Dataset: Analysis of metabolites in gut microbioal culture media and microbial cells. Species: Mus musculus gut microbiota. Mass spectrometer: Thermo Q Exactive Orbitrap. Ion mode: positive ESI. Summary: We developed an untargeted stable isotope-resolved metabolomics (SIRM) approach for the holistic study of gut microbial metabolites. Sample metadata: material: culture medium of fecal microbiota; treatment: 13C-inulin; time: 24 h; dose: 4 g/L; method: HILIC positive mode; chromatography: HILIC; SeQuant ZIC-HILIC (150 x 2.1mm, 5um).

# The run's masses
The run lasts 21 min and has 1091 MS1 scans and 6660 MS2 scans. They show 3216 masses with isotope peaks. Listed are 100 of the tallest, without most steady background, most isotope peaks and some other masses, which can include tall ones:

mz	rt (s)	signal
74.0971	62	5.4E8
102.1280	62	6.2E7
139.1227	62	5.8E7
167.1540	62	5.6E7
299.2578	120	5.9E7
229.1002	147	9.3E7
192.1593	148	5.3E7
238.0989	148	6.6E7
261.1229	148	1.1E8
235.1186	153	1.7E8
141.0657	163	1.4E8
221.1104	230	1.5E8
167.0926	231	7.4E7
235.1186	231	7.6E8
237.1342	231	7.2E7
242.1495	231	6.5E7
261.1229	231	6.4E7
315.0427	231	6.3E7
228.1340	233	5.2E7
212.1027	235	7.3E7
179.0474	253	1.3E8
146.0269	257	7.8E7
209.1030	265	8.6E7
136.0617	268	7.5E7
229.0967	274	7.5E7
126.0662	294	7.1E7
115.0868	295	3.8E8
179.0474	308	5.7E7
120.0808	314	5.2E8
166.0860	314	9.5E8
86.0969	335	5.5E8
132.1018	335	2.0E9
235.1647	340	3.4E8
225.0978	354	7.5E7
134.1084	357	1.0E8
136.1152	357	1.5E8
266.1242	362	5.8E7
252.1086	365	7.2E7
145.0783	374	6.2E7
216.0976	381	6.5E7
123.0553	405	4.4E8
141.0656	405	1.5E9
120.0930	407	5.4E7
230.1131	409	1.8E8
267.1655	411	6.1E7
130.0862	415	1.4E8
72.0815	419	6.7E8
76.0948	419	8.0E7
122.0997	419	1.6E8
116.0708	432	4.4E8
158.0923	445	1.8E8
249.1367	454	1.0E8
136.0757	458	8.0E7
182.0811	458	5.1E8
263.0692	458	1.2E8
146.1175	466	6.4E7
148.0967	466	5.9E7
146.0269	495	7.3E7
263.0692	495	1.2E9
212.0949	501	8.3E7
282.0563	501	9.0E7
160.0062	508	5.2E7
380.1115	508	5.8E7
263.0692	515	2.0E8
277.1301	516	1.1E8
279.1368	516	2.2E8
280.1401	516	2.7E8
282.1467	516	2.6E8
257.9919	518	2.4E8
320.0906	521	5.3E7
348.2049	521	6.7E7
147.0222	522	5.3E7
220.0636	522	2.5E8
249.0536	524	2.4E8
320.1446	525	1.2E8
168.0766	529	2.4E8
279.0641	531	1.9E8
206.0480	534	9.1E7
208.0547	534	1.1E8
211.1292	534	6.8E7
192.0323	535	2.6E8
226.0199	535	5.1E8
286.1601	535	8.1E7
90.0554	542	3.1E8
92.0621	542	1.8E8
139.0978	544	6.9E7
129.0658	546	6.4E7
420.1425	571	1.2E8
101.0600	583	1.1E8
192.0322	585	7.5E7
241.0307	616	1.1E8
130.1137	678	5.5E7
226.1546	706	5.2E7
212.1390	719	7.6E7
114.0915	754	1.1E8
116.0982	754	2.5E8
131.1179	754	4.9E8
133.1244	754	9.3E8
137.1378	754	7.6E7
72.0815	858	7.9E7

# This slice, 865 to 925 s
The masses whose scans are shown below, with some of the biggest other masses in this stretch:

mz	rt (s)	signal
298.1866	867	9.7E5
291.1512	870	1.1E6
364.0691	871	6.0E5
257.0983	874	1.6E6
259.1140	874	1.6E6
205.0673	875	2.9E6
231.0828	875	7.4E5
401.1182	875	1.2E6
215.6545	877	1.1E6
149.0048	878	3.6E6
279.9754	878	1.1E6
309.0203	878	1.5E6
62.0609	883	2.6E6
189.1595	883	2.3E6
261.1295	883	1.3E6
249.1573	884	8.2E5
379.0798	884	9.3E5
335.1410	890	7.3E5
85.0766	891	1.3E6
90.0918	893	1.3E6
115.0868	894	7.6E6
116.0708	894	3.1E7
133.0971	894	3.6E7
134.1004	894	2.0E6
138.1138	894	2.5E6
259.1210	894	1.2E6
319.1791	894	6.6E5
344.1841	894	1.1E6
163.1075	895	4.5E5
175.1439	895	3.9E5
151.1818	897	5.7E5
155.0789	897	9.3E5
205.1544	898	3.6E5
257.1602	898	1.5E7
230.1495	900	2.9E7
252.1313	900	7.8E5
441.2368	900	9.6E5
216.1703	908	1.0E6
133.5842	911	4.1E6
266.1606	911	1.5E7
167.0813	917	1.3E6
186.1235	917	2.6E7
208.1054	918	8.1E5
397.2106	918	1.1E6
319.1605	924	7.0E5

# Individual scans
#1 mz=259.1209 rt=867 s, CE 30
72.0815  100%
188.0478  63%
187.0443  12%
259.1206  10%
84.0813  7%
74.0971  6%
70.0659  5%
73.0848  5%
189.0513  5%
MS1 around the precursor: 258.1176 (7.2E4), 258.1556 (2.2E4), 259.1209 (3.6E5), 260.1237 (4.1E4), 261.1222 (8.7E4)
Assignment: By mass alone: 84.0813 C5H10N+, 74.0971 C4H12N+, 72.0815 C4H10N+. Formula candidates: C12H20ClN2O2+, score 0.09.

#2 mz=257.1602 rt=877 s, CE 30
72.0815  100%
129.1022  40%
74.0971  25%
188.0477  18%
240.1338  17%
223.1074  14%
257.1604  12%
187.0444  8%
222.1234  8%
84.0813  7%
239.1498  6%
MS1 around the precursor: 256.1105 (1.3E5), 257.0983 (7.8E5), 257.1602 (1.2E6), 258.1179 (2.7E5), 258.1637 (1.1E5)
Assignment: Likely formula C11H20N4O3 ([M+H]+, ion C11H21N4O3+).
Fragment ions: 72.0815: C4H10N+; 74.0971: C4H12N+; 84.0813: C5H10N+; 129.1022: C6H13N2O+; 222.1234: C11H16N3O2+; 239.1498: C11H19N4O2+; 240.1338: C11H18N3O3+; 257.1604: C11H21N4O3+ (precursor)

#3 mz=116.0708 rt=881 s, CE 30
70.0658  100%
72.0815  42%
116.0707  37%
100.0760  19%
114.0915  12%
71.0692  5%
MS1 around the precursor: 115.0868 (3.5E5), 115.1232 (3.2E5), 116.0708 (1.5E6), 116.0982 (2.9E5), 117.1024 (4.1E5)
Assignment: Likely formula C5H9NO2 ([M+H]+, ion C5H10NO2+).
Fragment ions: 70.0658: C4H8N+; 72.0815: C4H10N+; 116.0707: C5H10NO2+ (precursor)

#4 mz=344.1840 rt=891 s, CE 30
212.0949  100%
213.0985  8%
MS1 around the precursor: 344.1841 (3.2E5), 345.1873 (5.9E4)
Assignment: Unassigned.

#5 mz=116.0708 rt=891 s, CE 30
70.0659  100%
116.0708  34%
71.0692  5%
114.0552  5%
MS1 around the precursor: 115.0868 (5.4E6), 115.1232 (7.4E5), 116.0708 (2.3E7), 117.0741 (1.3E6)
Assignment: [M+H]+ of C5H9NO2; a weak lead is Proline, O=C(O)C1CCCN1 or something close to it. Class: Carboxylic acids and derivatives.
Ranked candidates for C5H9NO2 [M+H]+: Proline, O=C(O)C1CCCN1: 0.40; none of these: 0.60
Fragment ions: 70.0659: C4H8N+; 116.0708: C5H10NO2+ (precursor)

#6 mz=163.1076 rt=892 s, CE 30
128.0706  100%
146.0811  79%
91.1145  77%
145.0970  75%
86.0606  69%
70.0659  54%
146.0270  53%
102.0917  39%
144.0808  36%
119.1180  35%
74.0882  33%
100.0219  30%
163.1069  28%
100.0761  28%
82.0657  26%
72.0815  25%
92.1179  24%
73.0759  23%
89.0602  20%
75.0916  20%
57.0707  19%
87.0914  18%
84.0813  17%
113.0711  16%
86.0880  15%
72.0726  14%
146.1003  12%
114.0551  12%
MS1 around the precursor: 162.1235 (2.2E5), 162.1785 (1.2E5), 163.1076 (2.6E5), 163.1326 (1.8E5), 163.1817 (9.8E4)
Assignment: The ion is C6H15N2O3+.
Fragment ions: 57.0707: C4H9+; 70.0659: C4H8N+; 72.0815: C4H10N+; 73.0759: C3H9N2+; 75.0916: C3H11N2+; 82.0657: C5H8N+; 84.0813: C5H10N+; 86.0606: C4H8NO+; 87.0914: C4H11N2+; 89.0602: C4H9O2+; 100.0761: C5H10NO+; 102.0917: C5H12NO+; 113.0711: C5H9N2O+; 114.0551: C5H8NO2+; 119.1180: C5H15N2O+; 128.0706: C6H10NO2+; 145.0970: C6H13N2O2+; 146.0811: C6H12NO3+; 163.1069: C6H15N2O3+ (precursor)

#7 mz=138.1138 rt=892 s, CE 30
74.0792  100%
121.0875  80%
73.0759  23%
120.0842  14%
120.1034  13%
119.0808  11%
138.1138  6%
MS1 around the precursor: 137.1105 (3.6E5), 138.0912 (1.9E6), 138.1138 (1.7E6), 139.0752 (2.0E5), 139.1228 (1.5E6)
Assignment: Losses from the precursor: NH3 to 121.0875. By mass alone: 73.0759 C3H9N2+. The spectrum may be mixed.

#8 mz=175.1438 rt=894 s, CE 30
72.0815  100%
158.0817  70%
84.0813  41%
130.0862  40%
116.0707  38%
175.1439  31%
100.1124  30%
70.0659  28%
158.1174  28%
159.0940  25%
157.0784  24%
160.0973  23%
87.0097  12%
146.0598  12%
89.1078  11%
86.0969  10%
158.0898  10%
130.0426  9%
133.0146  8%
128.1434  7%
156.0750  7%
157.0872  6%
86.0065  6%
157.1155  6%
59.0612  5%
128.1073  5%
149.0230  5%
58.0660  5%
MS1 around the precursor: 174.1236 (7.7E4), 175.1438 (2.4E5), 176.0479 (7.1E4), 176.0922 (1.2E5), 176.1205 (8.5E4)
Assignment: Likely formula C8H18N2O2 ([M+H]+, ion C8H19N2O2+).
Fragment ions: 58.0660: C3H8N+; 59.0612: C2H7N2+; 70.0659: C4H8N+; 72.0815: C4H10N+; 84.0813: C5H10N+; 86.0969: C5H12N+; 89.1078: C4H13N2+; 100.1124: C6H14N+; 116.0707: C5H10NO2+; 128.1073: C7H14NO+; 130.0862: C6H12NO2+; 158.1174: C8H16NO2+; 175.1439: C8H19N2O2+ (precursor)

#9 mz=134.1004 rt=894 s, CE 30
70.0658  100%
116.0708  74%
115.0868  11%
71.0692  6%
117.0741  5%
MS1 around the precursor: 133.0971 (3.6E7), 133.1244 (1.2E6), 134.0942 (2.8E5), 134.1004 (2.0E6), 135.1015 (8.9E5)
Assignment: [M+H]+ of C5H12N2O2, probably Ornithine, NCCCC(N)C(=O)O. Class: Carboxylic acids and derivatives. What was isolated is the M+1 isotope of that ion.

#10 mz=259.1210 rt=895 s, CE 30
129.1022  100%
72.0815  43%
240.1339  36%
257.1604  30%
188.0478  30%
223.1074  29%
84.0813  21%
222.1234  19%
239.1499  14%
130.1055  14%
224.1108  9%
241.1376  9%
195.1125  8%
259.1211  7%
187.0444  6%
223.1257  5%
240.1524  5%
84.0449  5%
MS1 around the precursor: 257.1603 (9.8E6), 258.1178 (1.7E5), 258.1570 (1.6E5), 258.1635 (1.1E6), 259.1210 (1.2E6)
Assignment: By mass alone: 129.1022 C6H13N2O+, 84.0813 C5H10N+, 72.0815 C4H10N+. Often a marker: 84.0813 (lysine or pipecolate immonium); isomers are possible.

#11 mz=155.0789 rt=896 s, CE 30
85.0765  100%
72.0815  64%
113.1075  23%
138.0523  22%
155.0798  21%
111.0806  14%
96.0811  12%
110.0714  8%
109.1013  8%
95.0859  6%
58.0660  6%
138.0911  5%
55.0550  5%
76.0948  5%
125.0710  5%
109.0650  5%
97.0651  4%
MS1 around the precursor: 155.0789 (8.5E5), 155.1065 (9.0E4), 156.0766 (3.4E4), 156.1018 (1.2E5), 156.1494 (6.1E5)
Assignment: [M+Na]+ of C5H12N2O2, probably Ornithine, NCCCC(N)C(=O)O. Class: Carboxylic acids and derivatives. Another ion of the same compound would help confirm this.
Fragment ions: 55.0550: C4H7+; 58.0660: C3H8N+; 72.0815: C4H10N+; 85.0765: C4H9N2+; 138.0523: C5H9NNaO2+; 155.0798: C5H12N2NaO2+ (precursor)

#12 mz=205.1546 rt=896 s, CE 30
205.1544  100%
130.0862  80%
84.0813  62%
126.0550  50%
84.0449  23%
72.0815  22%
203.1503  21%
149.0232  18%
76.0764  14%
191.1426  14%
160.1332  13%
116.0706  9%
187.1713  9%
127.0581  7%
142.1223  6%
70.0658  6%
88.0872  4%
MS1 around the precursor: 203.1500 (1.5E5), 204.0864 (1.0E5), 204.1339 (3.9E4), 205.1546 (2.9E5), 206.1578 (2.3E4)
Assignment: The ion is C9H21N2O3+. Class: Carboxylic acids and derivatives.
Ranked candidates for C9H20N2O3 [M+H]+: 2-amino-6-(3-hydroxypropylamino)hexanoic acid, NC(CCCCNCCCO)C(=O)O: 0.17; 2-amino-6-(1-hydroxypropan-2-ylamino)hexanoic acid, CC(CO)NCCCCC(N)C(=O)O: 0.05; CC(O)CNCCCCC(N)C(=O)O (in silico): 0.05; none of these: 0.73
Fragment ions: 70.0658: C4H8N+; 72.0815: C4H10N+; 76.0764: C3H10NO+; 84.0449: C4H6NO+; 84.0813: C5H10N+; 116.0706: C5H10NO2+; 130.0862: C6H12NO2+; 142.1223: C8H16NO+; 160.1332: C8H18NO2+; 205.1544: C9H21N2O3+ (precursor)

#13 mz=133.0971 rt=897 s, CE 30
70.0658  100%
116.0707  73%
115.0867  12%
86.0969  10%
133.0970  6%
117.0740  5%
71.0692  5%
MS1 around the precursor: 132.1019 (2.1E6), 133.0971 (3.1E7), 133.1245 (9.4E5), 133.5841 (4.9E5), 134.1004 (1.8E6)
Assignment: Appears at about the same time as scan 11, and together they fit one molecule, C5H12N2O2, as [M+Na]+ there and [M+H]+ here. The ion is then C5H13N2O2+.
Fragment ions: 70.0658: C4H8N+; 115.0867: C5H11N2O+; 116.0707: C5H10NO2+; 133.0970: C5H13N2O2+ (precursor)

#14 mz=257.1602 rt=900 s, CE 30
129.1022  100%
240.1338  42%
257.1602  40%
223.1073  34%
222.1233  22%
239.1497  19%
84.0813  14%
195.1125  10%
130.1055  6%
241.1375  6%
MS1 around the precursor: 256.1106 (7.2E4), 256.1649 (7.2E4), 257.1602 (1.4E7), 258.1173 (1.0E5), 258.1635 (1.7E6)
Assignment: The ion is C11H21N4O3+. Class: Carboxylic acids and derivatives.
Ranked candidates: NCCCCC1NC(=O)C(CCC(N)=O)NC1=O as [M+H]+ (in silico): 0.06; NC(=O)CCC(N)C(=O)NC1CCCCNC1=O as [M+H]+ (in silico): 0.05; Gln-Lys, NCCCCC(NC(=O)C(N)CCC(N)=O)C(=O)O as [M+H-H2O]+: 0.04; none of these: 0.85
Fragment ions: 84.0813: C5H10N+; 129.1022: C6H13N2O+; 195.1125: C10H15N2O2+; 222.1233: C11H16N3O2+; 239.1497: C11H19N4O2+; 240.1338: C11H18N3O3+; 257.1602: C11H21N4O3+ (precursor)

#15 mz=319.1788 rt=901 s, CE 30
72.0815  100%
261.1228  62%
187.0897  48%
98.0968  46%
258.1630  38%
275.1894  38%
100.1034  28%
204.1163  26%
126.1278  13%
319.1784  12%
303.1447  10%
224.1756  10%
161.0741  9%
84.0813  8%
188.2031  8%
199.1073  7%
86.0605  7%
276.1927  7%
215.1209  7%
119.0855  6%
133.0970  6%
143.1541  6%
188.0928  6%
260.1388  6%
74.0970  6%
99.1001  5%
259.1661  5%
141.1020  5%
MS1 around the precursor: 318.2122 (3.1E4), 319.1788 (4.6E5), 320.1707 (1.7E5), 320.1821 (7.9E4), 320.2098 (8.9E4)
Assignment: Losses from the precursor: CO2 to 275.1894. By mass alone: 143.1541 C8H19N2+, 133.0970 C5H13N2O2+, 126.1278 C8H16N+, 119.0855 C9H11+, 98.0968 C6H12N+, 86.0605 C4H8NO+, 84.0813 C5H10N+, 74.0970 C4H12N+, 72.0815 C4H10N+.

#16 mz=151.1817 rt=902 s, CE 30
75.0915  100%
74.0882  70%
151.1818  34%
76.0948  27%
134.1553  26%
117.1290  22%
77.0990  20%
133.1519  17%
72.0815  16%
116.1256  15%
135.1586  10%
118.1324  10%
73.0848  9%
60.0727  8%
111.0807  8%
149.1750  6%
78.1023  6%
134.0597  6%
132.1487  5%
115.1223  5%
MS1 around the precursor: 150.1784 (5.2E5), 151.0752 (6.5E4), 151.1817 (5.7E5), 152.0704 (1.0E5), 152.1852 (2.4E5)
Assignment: Losses from the precursor: NH3 to 134.1553.

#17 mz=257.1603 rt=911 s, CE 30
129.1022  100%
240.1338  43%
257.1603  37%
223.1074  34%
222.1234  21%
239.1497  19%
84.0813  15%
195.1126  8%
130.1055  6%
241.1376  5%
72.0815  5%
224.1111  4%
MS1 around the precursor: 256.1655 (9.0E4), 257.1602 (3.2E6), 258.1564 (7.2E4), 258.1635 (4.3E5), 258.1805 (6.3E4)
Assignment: The ion is C11H21N4O3+.
Ranked candidates: NCCCCC1NC(=O)C(CCC(N)=O)NC1=O as [M+H]+ (in silico): 0.06; NC(=O)CCC(N)C(=O)NC1CCCCNC1=O as [M+H]+ (in silico): 0.05; Gln-Lys, NCCCCC(NC(=O)C(N)CCC(N)=O)C(=O)O as [M+H-H2O]+: 0.04; none of these: 0.85
Fragment ions: 72.0815: C4H10N+; 84.0813: C5H10N+; 129.1022: C6H13N2O+; 195.1126: C10H15N2O2+; 222.1234: C11H16N3O2+; 239.1497: C11H19N4O2+; 240.1338: C11H18N3O3+; 257.1603: C11H21N4O3+ (precursor)

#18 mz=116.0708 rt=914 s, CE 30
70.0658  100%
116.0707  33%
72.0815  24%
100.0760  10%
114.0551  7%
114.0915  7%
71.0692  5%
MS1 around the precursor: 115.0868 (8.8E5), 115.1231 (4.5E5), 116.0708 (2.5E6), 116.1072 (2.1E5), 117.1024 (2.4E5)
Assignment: Likely formula C5H9NO2 ([M+H]+, ion C5H10NO2+).
Ranked candidates for C5H9NO2 [M+H]+: Proline, O=C(O)C1CCCN1: 0.06; 2-(prop-1-enylamino)acetic acid, CC=CNCC(=O)O: 0.04; none of these: 0.90
Fragment ions: 70.0658: C4H8N+; 72.0815: C4H10N+; 116.0707: C5H10NO2+ (precursor)

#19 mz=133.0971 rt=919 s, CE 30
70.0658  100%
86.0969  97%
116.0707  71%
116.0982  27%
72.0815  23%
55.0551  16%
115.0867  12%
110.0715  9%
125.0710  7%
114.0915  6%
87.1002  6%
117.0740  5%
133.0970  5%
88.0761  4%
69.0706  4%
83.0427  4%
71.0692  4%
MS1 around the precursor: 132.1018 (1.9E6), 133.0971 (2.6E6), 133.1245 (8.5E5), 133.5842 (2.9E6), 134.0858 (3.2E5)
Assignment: This mass peaks at the same time as that of scan 11, and together they fit one molecule, C5H12N2O2, as [M+Na]+ there and [M+H]+ here. The ion is then C5H13N2O2+.
Ranked candidates for C5H12N2O2 [M+H]+: Ornithine, NCCCC(N)C(=O)O: 0.17; (2-amino-2-methylpropyl) carbamate, CC(C)(N)COC(N)=O: 0.04; none of these: 0.79
Fragment ions: 55.0551: C4H7+; 70.0658: C4H8N+; 72.0815: C4H10N+; 88.0761: C4H10NO+; 115.0867: C5H11N2O+; 116.0707: C5H10NO2+; 133.0970: C5H13N2O2+ (precursor)

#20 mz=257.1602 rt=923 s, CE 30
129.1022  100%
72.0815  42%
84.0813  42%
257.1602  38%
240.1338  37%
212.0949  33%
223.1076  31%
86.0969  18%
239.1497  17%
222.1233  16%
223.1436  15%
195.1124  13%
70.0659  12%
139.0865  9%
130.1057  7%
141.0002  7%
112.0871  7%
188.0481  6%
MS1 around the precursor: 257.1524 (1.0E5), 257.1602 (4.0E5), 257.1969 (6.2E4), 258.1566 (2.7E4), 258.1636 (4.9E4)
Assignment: The ion is C11H21N4O3+. Class: Carboxylic acids and derivatives.
Ranked candidates: NCCCCC1NC(=O)C(CCC(N)=O)NC1=O as [M+H]+ (in silico): 0.06; NC(=O)CCC(N)C(=O)NC1CCCCNC1=O as [M+H]+ (in silico): 0.05; Gln-Lys, NCCCCC(NC(=O)C(N)CCC(N)=O)C(=O)O as [M+H-H2O]+: 0.04; none of these: 0.85
Fragment ions: 70.0659: C4H8N+; 72.0815: C4H10N+; 84.0813: C5H10N+; 86.0969: C5H12N+; 112.0871: C5H10N3+; 129.1022: C6H13N2O+; 139.0865: C7H11N2O+; 195.1124: C10H15N2O2+; 222.1233: C11H16N3O2+; 239.1497: C11H19N4O2+; 240.1338: C11H18N3O3+; 257.1602: C11H21N4O3+ (precursor)

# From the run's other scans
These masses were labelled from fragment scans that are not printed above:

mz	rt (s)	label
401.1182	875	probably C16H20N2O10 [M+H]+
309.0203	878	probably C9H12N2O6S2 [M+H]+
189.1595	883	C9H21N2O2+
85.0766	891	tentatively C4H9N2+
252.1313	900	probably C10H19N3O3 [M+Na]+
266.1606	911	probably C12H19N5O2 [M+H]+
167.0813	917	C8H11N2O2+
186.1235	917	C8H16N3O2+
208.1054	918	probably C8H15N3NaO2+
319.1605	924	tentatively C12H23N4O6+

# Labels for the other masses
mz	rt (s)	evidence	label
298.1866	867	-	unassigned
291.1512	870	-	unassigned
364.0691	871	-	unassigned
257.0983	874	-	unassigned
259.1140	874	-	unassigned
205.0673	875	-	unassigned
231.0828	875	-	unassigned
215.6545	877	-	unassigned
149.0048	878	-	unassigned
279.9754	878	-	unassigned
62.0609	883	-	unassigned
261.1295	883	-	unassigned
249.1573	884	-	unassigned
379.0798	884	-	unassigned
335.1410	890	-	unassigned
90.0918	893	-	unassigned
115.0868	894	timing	probably [M+H-H2O]+ of the molecule that gives 155.0789 (likely Ornithine)
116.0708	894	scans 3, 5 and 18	tentatively Proline or an isomer, C5H9NO2 [M+H]+
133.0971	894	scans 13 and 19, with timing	probably [M+H]+ of the molecule that gives 155.0789 (likely Ornithine)
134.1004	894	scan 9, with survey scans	probably an isotope peak of 133.0971
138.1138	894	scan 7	unassigned
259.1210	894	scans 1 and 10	unassigned
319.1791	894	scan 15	unassigned
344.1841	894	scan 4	unassigned
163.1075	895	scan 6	C6H15N2O3+
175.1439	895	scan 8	probably C8H18N2O2 [M+H]+
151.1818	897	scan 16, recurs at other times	unassigned (perhaps background, or a peak's tail)
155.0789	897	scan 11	likely Ornithine, C5H12N2O2 [M+Na]+
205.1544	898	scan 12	C9H21N2O3+
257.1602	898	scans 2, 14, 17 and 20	probably C11H20N4O3 [M+H]+
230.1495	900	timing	probably [M+H]+ of the molecule that gives 252.1313 (C10H19N3O3)
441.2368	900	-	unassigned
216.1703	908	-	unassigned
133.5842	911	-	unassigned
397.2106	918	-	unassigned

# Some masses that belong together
- At 897 s, 3 masses probably come from one molecule, likely Ornithine (C5H12N2O2): 155.0789 [M+Na]+, 133.0971 [M+H]+ and 115.0868 [M+H-H2O]+.
- At 900 s, 2 masses probably come from one molecule, C10H19N3O3: 252.1313 [M+Na]+ and 230.1495 [M+H]+.